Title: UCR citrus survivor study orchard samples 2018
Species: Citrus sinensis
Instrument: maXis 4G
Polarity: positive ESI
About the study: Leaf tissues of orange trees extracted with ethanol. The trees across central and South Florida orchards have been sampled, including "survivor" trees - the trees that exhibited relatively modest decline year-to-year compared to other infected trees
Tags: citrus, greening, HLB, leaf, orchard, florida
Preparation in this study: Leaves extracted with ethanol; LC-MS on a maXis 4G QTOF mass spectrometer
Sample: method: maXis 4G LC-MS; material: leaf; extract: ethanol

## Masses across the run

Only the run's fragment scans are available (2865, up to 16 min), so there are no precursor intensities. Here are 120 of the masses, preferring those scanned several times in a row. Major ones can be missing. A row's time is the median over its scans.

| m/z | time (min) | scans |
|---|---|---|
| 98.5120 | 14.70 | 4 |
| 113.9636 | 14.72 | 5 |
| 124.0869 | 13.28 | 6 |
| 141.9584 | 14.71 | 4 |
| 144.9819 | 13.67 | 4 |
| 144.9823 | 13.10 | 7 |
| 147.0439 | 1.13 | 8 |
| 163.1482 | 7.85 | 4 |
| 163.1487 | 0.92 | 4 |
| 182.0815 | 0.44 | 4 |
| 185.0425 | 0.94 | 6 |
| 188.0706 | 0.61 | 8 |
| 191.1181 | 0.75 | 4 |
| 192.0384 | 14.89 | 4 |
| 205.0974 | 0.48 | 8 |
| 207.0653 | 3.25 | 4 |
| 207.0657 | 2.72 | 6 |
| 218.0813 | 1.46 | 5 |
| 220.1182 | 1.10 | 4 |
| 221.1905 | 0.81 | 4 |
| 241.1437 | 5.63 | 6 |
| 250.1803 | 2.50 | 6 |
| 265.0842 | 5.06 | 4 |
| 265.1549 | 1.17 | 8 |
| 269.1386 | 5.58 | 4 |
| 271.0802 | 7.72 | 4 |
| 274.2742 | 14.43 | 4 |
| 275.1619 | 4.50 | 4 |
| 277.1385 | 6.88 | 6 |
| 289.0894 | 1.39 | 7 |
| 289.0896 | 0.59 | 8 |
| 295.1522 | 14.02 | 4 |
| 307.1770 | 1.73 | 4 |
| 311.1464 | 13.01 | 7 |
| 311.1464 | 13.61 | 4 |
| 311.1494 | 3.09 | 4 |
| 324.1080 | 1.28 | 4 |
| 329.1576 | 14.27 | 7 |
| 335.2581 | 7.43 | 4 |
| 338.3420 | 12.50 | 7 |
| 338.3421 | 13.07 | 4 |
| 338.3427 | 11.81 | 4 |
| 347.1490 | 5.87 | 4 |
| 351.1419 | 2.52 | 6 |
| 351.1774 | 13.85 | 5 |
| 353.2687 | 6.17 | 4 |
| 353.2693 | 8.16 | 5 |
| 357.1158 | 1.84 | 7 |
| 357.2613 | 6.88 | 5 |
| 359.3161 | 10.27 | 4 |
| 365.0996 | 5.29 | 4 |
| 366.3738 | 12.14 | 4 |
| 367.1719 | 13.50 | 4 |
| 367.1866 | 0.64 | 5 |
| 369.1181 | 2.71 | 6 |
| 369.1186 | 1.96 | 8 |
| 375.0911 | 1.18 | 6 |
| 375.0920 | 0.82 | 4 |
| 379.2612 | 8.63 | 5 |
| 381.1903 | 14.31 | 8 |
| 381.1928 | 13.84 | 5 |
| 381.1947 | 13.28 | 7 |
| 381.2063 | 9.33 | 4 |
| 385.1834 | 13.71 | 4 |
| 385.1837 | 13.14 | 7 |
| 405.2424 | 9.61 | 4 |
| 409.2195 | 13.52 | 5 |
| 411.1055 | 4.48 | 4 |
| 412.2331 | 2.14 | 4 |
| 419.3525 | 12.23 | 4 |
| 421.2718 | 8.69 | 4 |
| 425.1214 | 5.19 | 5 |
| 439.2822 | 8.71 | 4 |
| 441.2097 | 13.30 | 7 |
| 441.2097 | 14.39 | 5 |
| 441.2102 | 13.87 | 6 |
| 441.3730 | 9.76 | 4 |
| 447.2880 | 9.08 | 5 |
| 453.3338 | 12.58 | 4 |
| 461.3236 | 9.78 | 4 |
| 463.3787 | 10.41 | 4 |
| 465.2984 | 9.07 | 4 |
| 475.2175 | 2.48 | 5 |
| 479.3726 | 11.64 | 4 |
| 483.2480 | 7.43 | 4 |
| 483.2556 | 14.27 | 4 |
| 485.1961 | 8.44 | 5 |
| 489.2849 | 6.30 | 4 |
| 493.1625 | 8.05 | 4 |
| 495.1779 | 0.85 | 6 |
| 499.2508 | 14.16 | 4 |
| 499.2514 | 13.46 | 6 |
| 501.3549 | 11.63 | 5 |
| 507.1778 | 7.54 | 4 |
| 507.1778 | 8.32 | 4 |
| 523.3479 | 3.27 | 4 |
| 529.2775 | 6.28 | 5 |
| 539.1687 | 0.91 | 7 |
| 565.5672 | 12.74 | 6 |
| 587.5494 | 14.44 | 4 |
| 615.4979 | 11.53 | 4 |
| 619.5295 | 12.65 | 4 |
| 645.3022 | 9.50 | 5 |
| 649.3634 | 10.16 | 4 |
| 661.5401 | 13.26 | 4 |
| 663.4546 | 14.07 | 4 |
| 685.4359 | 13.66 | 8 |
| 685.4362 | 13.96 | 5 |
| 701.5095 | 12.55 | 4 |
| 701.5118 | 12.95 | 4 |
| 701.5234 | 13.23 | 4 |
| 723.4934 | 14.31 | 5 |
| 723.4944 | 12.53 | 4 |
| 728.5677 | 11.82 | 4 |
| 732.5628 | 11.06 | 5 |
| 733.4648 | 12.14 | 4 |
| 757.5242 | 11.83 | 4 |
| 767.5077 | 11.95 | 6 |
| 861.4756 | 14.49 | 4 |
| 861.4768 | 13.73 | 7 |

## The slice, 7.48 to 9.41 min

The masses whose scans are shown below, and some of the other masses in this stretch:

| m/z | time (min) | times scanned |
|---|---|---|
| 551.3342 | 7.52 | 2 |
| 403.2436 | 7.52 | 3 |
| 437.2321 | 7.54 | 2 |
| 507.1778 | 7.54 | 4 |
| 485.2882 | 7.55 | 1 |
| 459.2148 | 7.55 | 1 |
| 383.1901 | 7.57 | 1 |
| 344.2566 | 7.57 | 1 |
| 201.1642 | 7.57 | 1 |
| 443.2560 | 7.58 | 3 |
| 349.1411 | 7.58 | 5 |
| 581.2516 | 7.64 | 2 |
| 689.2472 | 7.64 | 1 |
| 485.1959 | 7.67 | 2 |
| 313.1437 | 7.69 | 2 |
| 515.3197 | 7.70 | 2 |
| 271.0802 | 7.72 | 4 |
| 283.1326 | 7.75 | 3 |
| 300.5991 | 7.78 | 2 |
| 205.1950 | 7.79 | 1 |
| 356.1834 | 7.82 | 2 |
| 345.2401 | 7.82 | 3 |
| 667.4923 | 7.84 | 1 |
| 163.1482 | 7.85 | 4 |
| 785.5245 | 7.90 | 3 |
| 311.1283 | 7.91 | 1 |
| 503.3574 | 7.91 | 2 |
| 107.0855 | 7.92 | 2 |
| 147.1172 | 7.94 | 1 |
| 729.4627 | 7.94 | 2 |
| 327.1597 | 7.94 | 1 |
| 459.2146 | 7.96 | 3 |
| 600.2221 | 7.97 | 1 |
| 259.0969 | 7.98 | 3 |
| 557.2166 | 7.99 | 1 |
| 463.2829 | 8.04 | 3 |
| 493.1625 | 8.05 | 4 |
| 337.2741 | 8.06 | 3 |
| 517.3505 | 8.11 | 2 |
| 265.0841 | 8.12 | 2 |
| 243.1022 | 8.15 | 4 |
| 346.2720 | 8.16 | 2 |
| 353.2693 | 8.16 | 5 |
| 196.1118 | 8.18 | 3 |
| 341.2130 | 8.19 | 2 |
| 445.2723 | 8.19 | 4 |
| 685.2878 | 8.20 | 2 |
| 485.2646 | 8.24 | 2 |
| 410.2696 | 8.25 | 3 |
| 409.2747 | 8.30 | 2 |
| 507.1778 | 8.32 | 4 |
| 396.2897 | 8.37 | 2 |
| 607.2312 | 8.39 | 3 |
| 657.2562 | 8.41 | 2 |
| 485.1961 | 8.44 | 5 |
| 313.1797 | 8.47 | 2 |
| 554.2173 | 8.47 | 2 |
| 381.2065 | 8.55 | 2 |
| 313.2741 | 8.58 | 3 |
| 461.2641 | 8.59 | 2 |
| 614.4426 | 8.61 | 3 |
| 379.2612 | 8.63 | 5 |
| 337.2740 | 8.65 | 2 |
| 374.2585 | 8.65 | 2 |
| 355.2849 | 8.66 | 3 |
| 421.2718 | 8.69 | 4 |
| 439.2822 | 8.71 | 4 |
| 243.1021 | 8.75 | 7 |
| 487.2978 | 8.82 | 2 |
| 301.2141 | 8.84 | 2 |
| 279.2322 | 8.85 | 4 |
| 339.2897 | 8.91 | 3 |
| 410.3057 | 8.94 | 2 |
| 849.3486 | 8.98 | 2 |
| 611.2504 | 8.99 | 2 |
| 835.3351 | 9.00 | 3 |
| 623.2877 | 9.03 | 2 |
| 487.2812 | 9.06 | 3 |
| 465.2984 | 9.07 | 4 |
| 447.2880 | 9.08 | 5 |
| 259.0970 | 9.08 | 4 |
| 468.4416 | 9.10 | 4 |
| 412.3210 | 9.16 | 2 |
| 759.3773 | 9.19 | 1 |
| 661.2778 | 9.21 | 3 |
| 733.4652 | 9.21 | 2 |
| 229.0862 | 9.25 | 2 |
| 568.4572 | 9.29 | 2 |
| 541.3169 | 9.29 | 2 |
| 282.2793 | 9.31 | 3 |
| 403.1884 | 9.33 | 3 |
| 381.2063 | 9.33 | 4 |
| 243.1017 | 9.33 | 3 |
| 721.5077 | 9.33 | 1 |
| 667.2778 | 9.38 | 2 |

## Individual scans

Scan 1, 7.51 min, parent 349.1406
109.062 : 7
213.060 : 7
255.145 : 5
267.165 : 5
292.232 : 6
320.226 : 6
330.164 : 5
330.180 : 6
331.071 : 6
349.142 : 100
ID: Tentative composition C20H22NaO4+. A better scan would help confirm this.

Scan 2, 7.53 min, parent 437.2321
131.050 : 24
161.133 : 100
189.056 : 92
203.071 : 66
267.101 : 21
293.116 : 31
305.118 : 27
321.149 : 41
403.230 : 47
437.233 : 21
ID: Tentative composition C27H33O5+. Confidence 0.83.
Fragment ions: 131.050 C9H7O+; 161.133 C12H17+; 203.071 C12H11O3+; 267.101 C17H15O3+; 305.118 C20H17O3+; 321.149 C21H21O3+; 437.233 C27H33O5+ (precursor)
Candidates for C27H32O5 [M+H]+, with the chance of each: CCOC(=O)CCc1c(C)c2ccc(OCc3c(C)c(C)c(C)c(C)c3C)cc2oc1=O, p=14%; other, p=86%

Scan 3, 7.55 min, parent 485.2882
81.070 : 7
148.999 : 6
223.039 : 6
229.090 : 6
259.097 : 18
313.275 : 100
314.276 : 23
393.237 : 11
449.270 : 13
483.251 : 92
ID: Composition C22H46O9P+; not identified further.

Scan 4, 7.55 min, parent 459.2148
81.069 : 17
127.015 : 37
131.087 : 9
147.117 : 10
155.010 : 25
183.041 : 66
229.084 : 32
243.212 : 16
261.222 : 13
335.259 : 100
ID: Tentative composition C27H32NaO5+. Another ion of the same compound would help confirm this. Confidence 0.81.
Fragment ions: 81.069 C6H9+; 127.015 C7H4NaO+; 147.117 C11H15+; 183.041 C10H8NaO2+; 229.084 C12H14NaO3+; 243.212 C18H27+

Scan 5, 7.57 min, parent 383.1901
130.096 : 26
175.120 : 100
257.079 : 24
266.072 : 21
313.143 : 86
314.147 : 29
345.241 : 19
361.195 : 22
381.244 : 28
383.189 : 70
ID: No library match. Formula: undetermined.

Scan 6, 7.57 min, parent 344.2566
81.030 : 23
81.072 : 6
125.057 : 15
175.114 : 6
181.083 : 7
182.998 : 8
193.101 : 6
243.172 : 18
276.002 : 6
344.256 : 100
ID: Composition C20H35NNaO2+; not identified further. Another ion of the same compound would help confirm this.

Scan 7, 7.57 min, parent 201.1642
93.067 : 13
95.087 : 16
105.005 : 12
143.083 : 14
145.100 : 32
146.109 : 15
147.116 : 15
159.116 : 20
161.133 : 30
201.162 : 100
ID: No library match. Formula: undetermined. Fragments with one fitting formula: 161.133 C12H17+.

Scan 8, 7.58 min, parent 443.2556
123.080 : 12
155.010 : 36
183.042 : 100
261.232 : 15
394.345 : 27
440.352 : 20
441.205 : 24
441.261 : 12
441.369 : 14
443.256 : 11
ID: Tentative composition C23H40O6P+. Another ion of the same compound would help confirm this. Confidence 0.81.
Fragment ions: 123.080 C8H11O+; 155.010 C3H8O5P+; 183.042 C5H12O5P+; 443.256 C23H40O6P+ (precursor)

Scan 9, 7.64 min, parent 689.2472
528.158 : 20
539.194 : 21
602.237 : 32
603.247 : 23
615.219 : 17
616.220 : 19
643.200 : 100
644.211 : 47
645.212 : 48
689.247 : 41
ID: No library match. Formula: undetermined. Precursor loses C3H2O3 to 603.247.

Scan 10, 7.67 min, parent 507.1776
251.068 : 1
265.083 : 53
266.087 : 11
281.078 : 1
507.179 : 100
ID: Tentative composition C30H28NaO6+. Confidence 0.64.
Fragment ions: 265.083 C15H14NaO3+; 507.179 C30H28NaO6+ (precursor)

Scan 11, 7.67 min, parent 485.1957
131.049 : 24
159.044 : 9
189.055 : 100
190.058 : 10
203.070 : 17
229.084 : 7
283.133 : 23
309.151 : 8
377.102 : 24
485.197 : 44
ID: Ion C30H29O6+, likely [M+H]+ of C30H28O6; structure open. A better scan would help confirm this. Confidence 0.74.
Fragment ions: 131.049 C9H7O+; 159.044 C10H7O2+; 189.055 C11H9O3+; 203.070 C12H11O3+; 283.133 C18H19O3+; 377.102 C22H17O6+; 485.197 C30H29O6+ (precursor)
Candidates for C30H28O6 [M+H]+, with the chance of each: Thamnosin, COc1cc2oc(=O)ccc2cc1C=CC1(C)CCC(C)=CC1c1cc2ccc(=O)oc2cc1OC, p=10%; other, p=90%

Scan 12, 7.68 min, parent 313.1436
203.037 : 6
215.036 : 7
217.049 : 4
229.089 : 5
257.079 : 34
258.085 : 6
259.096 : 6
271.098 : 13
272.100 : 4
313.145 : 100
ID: Ion C19H21O4+, likely [M+H]+ of C19H20O4; structure open.

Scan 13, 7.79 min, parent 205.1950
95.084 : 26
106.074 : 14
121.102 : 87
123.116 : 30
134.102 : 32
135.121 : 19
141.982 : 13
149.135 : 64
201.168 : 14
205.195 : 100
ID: Composition C15H25+; not identified further.

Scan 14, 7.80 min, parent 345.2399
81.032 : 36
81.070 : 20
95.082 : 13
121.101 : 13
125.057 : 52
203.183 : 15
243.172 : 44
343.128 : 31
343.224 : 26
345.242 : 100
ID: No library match. Formula: undetermined. Fragments with one fitting formula: 121.101 C9H13+, 81.070 C6H9+.

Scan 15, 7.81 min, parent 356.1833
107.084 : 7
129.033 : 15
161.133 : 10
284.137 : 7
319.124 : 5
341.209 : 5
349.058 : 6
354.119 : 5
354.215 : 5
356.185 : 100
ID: Composition C19H27NNaO4+; not identified further. Another ion of the same compound would help confirm this.

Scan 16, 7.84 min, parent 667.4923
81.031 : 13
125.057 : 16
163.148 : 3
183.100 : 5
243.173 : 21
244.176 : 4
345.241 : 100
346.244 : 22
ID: Tentative composition C40H68NaO6+. Confidence 0.57.
Fragment ions: 81.031 C3H6NaO+; 125.057 C5H10NaO2+; 243.173 C15H24NaO+

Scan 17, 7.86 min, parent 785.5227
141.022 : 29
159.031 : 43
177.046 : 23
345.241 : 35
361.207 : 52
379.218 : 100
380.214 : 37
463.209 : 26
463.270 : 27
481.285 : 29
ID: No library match. Formula: undetermined.

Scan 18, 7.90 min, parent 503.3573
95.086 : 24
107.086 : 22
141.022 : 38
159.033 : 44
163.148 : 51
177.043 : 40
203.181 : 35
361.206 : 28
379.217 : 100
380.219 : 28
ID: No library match. Formula: undetermined. Fragments with one fitting formula: 163.148 C12H19+, 107.086 C8H11+, 95.086 C7H11+.

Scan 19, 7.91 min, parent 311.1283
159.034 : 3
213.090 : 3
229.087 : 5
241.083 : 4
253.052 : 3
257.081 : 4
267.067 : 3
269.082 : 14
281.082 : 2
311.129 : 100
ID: Composition C19H19O4+; not identified further. A better scan would help confirm this.

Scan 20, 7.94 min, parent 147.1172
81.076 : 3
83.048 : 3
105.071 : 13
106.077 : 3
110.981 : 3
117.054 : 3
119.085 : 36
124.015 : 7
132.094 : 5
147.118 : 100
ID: Tentative composition C11H15+. Confidence 0.68.
Fragment ions: 105.071 C8H9+ (C3H6 lost); 119.085 C9H11+ (C2H4 lost); 147.118 C11H15+ (precursor)

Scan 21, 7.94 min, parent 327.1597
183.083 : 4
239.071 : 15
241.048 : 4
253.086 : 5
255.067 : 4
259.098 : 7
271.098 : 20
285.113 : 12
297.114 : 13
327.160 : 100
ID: Composition C20H23O4+; not identified further. A better scan would help confirm this.

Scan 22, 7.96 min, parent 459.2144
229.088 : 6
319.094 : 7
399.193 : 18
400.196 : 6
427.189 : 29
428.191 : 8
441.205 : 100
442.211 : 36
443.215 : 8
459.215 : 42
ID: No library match. Formula: undetermined. Precursor loses H2O to 441.205, CH4O to 427.189, C2H4O2 to 399.193.

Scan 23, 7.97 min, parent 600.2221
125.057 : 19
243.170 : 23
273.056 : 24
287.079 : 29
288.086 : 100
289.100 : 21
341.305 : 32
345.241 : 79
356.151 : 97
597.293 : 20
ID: Composition C34H34NO9+; not identified further. A better scan would help confirm this.

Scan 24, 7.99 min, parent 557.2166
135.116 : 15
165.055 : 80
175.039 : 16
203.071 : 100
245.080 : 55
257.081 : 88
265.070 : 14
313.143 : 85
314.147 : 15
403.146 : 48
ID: Ion C33H33O8+, likely [M+H]+ of C33H32O8; structure open. Confidence 0.91.
Fragment ions: 135.116 C10H15+; 165.055 C9H9O3+; 175.039 C10H7O3+; 203.071 C12H11O3+; 257.081 C15H13O4+; 265.070 C13H13O6+; 313.143 C19H21O4+
Candidates for C33H32O8 [M+H]+, with the chance of each: C=CC(C)(C)c1c2c(c(OC3c4c(ccc5ccc(=O)oc45)OC(C)(C)C3O)c3ccc(=O)oc13)C=CC(C)(C)O2, p=17%; other, p=83%

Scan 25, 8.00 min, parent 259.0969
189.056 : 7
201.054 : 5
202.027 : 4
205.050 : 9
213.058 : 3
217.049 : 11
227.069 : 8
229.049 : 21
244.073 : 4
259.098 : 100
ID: Ion C15H15O4+, likely [M+H]+ of C15H14O4; structure open. Confidence 0.90. Likely class: Coumarins and derivatives.
Fragment ions: 201.054 C12H9O3+ (C3H6O lost); 202.027 C11H6O4+•; 205.050 C11H9O4+ (C4H6 lost); 217.049 C12H9O4+ (C3H6 lost); 227.069 C14H11O3+ (CH4O lost); 229.049 C13H9O4+ (C2H6 lost); 244.073 C14H12O4+•; 259.098 C15H15O4+ (precursor)
Candidates for C15H14O4 [M+H]+, with the chance of each: Xanthoxyletin, COc1c2c(cc3oc(=O)ccc13)OC(C)(C)C=C2, p=24%; 5-Methoxyseselin, COc1cc2c(c3oc(=O)ccc13)C=CC(C)(C)O2, p=7%; other, p=69%

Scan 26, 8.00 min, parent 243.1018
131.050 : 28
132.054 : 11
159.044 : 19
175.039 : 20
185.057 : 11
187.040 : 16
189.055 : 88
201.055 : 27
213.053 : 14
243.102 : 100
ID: Composition C15H15O3+; not identified further. A better scan would help confirm this. Confidence 0.98.
Fragment ions: 131.050 C9H7O+; 159.044 C10H7O2+ (C5H8O lost); 175.039 C10H7O3+ (C5H8 lost); 189.055 C11H9O3+ (C4H6 lost); 201.055 C12H9O3+ (C3H6 lost); 243.102 C15H15O3+ (precursor)
Candidates for C15H16O4 [M+H-H2O]+, with the chance of each: Auraptenol, C=C(C)C(O)Cc1c(OC)ccc2ccc(=O)oc12, p=19%; other, p=81%

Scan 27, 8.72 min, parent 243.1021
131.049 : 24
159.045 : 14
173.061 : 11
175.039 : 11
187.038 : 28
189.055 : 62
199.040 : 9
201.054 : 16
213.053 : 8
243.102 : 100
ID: Composition C15H15O3+; not identified further. Confidence 1.00. Likely class: Coumarins and derivatives.
Fragment ions: 131.049 C9H7O+; 159.045 C10H7O2+ (C5H8O lost); 175.039 C10H7O3+ (C5H8 lost); 187.038 C11H7O3+ (C4H8 lost); 189.055 C11H9O3+ (C4H6 lost); 201.054 C12H9O3+ (C3H6 lost); 243.102 C15H15O3+ (precursor)

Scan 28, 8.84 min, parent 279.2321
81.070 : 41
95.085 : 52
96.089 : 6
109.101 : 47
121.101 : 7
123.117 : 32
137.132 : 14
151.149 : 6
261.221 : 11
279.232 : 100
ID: Tentative: FA 18:3 (C18H30O2, [M+H]+).
Fragment ions: 81.070 C6H9+; 95.085 C7H11+; 109.101 C8H13+; 121.101 C9H13+; 123.117 C9H15+; 137.132 C10H17+; 151.149 C11H19+; 261.221 C18H29O+ (H2O lost); 279.232 C18H31O2+ (precursor)

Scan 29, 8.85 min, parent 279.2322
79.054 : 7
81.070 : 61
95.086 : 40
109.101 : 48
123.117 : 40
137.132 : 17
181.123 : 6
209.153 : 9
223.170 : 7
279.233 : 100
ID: Composition C18H31O2+; not identified further. Confidence 1.00. Likely class: Fatty Acyls.
Fragment ions: 79.054 C6H7+; 81.070 C6H9+; 95.086 C7H11+; 109.101 C8H13+; 123.117 C9H15+; 137.132 C10H17+; 181.123 C11H17O2+ (C7H14 lost); 209.153 C13H21O2+ (C5H10 lost); 223.170 C14H23O2+ (C4H8 lost); 279.233 C18H31O2+ (precursor)

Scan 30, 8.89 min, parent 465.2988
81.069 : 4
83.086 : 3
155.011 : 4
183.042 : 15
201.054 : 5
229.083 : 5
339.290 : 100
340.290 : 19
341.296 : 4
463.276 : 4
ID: Ion C23H46O7P+, likely [M+H]+ of C23H45O7P; structure open. Confidence 0.97. Likely class: Glycerophospholipids.
Fragment ions: 155.011 C3H8O5P+; 183.042 C5H12O5P+; 229.083 C7H18O6P+; 339.290 C21H39O3+
Candidates for C23H45O7P [M+H]+, with the chance of each: CCCCCCCCC=CCCCCCCCC(=O)OCC(O)COP(=O)(O)OCC, p=48%; CCCCCCCCC=CCCCCCCCC(=O)OCC(O)COP(=O)(OC)OC, p=19%; other, p=33%

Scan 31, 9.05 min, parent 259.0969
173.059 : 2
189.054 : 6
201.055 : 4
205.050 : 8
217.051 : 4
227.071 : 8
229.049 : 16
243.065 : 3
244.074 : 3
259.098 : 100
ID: Ion C15H15O4+, likely [M+H]+ of C15H14O4; structure open. Confidence 0.90. Likely class: Coumarins and derivatives.
Fragment ions: 173.059 C11H9O2+ (C4H6O2 lost); 189.054 C11H9O3+ (C4H6O lost); 201.055 C12H9O3+ (C3H6O lost); 205.050 C11H9O4+ (C4H6 lost); 229.049 C13H9O4+ (C2H6 lost); 243.065 C14H11O4+ (CH4 lost); 259.098 C15H15O4+ (precursor)
Candidates for C15H14O4 [M+H]+, with the chance of each: Xanthoxyletin, COc1c2c(cc3oc(=O)ccc13)OC(C)(C)C=C2, p=24%; 5-Methoxyseselin, COc1cc2c(c3oc(=O)ccc13)C=CC(C)(C)O2, p=7%; other, p=69%

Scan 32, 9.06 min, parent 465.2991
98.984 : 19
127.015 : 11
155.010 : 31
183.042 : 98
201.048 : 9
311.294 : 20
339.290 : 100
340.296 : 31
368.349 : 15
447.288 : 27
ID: Ion C23H46O7P+, likely [M+H]+ of C23H45O7P; structure open. Confidence 0.94. Likely class: Glycerophospholipids.
Fragment ions: 98.984 H4O4P+; 127.015 C2H8O4P+; 155.010 C3H8O5P+; 183.042 C5H12O5P+; 311.294 C20H39O2+; 339.290 C21H39O3+; 447.288 C23H44O6P+ (H2O lost)
Candidates for C23H45O7P [M+H]+, with the chance of each: CCCCCCCCC=CCCCCCCCC(=O)OCC(O)COP(=O)(O)OCC, p=50%; CCCCCCCCC=CCCCCCCCC(=O)OCC(O)COP(=O)(OC)OC, p=18%; other, p=32%

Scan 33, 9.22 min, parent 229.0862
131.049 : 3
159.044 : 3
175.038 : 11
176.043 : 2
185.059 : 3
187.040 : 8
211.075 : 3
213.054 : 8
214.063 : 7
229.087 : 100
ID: Ion C14H13O3+, likely [M+H]+ of C14H12O3; structure open. Confidence 0.95.
Fragment ions: 131.049 C9H7O+ (C5H6O2 lost); 159.044 C10H7O2+ (C4H6O lost); 175.038 C10H7O3+ (C4H6 lost); 185.059 C12H9O2+ (C2H4O lost); 211.075 C14H11O2+ (H2O lost); 213.054 C13H9O3+ (CH4 lost); 214.063 C13H10O3+•; 229.087 C14H13O3+ (precursor)
Candidates for C14H12O3 [M+H]+, with the chance of each: Seselin, CC1(C)C=Cc2c(ccc3ccc(=O)oc23)O1, p=19%; Xanthyletin, CC1(C)C=Cc2cc3ccc(=O)oc3cc2O1, p=11%; other, p=70%

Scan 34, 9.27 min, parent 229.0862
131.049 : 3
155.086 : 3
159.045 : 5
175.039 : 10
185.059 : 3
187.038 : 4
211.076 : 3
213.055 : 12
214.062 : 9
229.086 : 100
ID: Composition C14H13O3+; not identified further. Confidence 1.00.
Fragment ions: 131.049 C9H7O+ (C5H6O2 lost); 155.086 C12H11+ (C2H2O3 lost); 159.045 C10H7O2+ (C4H6O lost); 175.039 C10H7O3+ (C4H6 lost); 185.059 C12H9O2+ (C2H4O lost); 187.038 C11H7O3+ (C3H6 lost); 211.076 C14H11O2+ (H2O lost); 213.055 C13H9O3+ (CH4 lost); 214.062 C13H10O3+•; 229.086 C14H13O3+ (precursor)

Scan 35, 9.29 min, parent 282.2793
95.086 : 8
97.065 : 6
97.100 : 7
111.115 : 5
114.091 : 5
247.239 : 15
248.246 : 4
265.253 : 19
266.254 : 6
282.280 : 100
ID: [M+H]+ of FA 18:1 amide, C18H35NO. Confidence 1.00.
Fragment ions: 95.086 C7H11+; 97.065 C6H9O+; 114.091 C6H12NO+; 265.253 C18H33O+ (NH3 lost); 282.280 C18H36NO+ (precursor)

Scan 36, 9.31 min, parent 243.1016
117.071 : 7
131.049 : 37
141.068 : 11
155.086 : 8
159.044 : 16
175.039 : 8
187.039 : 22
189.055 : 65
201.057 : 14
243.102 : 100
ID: Composition C15H15O3+; not identified further. Confidence 1.00. Likely class: Coumarins and derivatives.
Fragment ions: 131.049 C9H7O+; 155.086 C12H11+ (C3H4O3 lost); 159.044 C10H7O2+ (C5H8O lost); 175.039 C10H7O3+ (C5H8 lost); 187.039 C11H7O3+ (C4H8 lost); 189.055 C11H9O3+ (C4H6 lost); 243.102 C15H15O3+ (precursor)

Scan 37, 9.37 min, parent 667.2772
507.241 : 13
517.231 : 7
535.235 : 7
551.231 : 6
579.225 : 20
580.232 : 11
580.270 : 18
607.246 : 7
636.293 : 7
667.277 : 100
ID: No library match. Formula: undetermined. Precursor loses C5H8O4 to 535.235.

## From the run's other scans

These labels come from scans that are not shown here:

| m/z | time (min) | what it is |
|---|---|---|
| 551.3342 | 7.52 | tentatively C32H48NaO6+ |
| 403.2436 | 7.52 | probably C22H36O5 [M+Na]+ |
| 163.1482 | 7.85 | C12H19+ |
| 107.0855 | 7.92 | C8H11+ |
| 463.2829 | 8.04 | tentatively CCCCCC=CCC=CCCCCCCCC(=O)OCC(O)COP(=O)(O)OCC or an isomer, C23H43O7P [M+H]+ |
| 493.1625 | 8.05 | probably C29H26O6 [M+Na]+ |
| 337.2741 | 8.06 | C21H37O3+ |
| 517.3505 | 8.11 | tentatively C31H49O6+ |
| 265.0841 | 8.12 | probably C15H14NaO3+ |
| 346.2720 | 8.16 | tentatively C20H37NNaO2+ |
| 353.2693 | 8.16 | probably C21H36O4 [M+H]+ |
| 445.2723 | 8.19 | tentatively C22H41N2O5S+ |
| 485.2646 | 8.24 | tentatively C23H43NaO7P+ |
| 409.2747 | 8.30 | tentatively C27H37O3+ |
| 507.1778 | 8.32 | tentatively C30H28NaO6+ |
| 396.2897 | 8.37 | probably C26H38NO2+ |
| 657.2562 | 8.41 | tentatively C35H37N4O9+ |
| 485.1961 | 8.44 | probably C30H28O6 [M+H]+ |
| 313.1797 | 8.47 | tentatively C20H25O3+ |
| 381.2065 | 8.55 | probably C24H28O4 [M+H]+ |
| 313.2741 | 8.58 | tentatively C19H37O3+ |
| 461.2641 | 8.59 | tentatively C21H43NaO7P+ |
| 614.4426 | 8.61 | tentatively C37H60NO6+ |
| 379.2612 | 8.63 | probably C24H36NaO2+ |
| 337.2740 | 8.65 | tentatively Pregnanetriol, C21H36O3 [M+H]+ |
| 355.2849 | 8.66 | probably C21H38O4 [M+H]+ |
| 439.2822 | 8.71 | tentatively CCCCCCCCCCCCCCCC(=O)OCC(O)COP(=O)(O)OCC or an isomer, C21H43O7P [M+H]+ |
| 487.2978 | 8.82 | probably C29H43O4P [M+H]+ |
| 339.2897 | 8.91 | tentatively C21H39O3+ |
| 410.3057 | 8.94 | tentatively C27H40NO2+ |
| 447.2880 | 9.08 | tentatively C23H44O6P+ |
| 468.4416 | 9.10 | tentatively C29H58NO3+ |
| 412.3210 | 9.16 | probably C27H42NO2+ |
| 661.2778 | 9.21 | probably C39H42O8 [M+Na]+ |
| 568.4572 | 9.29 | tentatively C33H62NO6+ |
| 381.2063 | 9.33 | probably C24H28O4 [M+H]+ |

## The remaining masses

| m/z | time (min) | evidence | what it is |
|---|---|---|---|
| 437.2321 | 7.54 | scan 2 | tentatively C27H33O5+ |
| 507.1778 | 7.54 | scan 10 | tentatively C30H28NaO6+ |
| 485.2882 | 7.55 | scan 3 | probably C22H46O9P+ |
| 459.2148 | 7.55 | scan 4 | tentatively C27H32NaO5+ |
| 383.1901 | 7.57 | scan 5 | not assigned |
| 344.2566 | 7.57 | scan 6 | probably C20H35NNaO2+ |
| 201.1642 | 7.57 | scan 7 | not assigned |
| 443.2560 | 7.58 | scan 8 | tentatively C23H40O6P+ |
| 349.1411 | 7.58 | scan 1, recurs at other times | tentatively C20H22NaO4+ (perhaps background, or a peak's tail) |
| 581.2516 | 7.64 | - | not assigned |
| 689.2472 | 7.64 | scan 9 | not assigned |
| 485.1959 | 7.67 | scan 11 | probably C30H28O6 [M+H]+ |
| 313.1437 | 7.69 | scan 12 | probably C19H20O4 [M+H]+ |
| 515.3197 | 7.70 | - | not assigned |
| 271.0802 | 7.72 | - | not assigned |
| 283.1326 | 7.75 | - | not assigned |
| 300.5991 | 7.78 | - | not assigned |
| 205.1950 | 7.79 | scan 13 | probably C15H25+ |
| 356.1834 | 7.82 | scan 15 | probably C19H27NNaO4+ |
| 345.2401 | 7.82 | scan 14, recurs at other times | not assigned (perhaps background, or a peak's tail) |
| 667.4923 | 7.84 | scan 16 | tentatively C40H68NaO6+ |
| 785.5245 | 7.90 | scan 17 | not assigned |
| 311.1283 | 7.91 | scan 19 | probably C19H19O4+ |
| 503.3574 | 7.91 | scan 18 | not assigned |
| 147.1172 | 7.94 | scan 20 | tentatively C11H15+ |
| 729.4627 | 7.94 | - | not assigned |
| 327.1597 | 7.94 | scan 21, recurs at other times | probably C20H23O4+ (perhaps background, or a peak's tail) |
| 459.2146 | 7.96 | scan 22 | not assigned |
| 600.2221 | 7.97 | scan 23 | probably C34H34NO9+ |
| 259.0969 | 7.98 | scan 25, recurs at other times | probably C15H14O4 [M+H]+ (perhaps background, or a peak's tail) |
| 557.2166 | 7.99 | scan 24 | probably C33H32O8 [M+H]+ |
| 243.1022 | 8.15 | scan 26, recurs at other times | probably C15H15O3+ (perhaps background, or a peak's tail) |
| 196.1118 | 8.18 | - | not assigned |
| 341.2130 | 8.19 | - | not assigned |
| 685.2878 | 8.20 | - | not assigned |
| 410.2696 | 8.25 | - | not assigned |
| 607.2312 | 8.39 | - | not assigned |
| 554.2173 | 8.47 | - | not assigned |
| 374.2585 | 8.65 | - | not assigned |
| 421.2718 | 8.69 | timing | probably [M+H-H2O]+ of the molecule that gives 439.2822 (tentatively CCCCCCCCCCCCCCCC(=O)OCC(O)COP(=O)(O)OCC or an isomer) |
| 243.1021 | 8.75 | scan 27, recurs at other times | C15H15O3+ (perhaps background, or a peak's tail) |
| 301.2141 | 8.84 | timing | probably [M+Na]+ of the molecule that gives 279.2322 (tentatively FA 18:3 or an isomer) |
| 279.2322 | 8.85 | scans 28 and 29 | tentatively FA 18:3 or an isomer, C18H30O2 [M+H]+ |
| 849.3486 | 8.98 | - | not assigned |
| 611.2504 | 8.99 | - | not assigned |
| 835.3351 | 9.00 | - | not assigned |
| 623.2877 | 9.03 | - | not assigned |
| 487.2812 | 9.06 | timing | probably [M+Na]+ of the molecule that gives 465.2984 (C23H45O7P) |
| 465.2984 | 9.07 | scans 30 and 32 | probably C23H45O7P [M+H]+ |
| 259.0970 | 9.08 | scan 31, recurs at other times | probably C15H14O4 [M+H]+ (perhaps background, or a peak's tail) |
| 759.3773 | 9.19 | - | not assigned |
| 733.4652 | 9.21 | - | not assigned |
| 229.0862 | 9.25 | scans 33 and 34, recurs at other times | probably C14H12O3 [M+H]+ (perhaps background, or a peak's tail) |
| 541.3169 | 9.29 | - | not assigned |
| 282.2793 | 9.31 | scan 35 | FA 18:1 amide, C18H35NO [M+H]+, usually a lab contaminant |
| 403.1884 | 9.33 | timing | probably [M+Na]+ of the molecule that gives 381.2063 (C24H28O4) |
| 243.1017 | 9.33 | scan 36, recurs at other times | C15H15O3+ (perhaps background, or a peak's tail) |
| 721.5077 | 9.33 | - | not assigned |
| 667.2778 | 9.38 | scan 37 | not assigned |

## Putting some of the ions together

- At 8.71 min, 2 masses probably come from one molecule, tentatively CCCCCCCCCCCCCCCC(=O)OCC(O)COP(=O)(O)OCC or an isomer (C21H43O7P): 439.2822 [M+H]+ and 421.2718 [M+H-H2O]+.
- At 8.85 min, 2 masses probably come from one molecule, tentatively FA 18:3 or an isomer (C18H30O2): 279.2322 [M+H]+ and 301.2141 [M+Na]+.
- At 9.07 min, 2 masses probably come from one molecule, C23H45O7P: 465.2984 [M+H]+ and 487.2812 [M+Na]+.
- At 9.33 min, 2 masses probably come from one molecule, C24H28O4: 381.2063 [M+H]+ and 403.1884 [M+Na]+.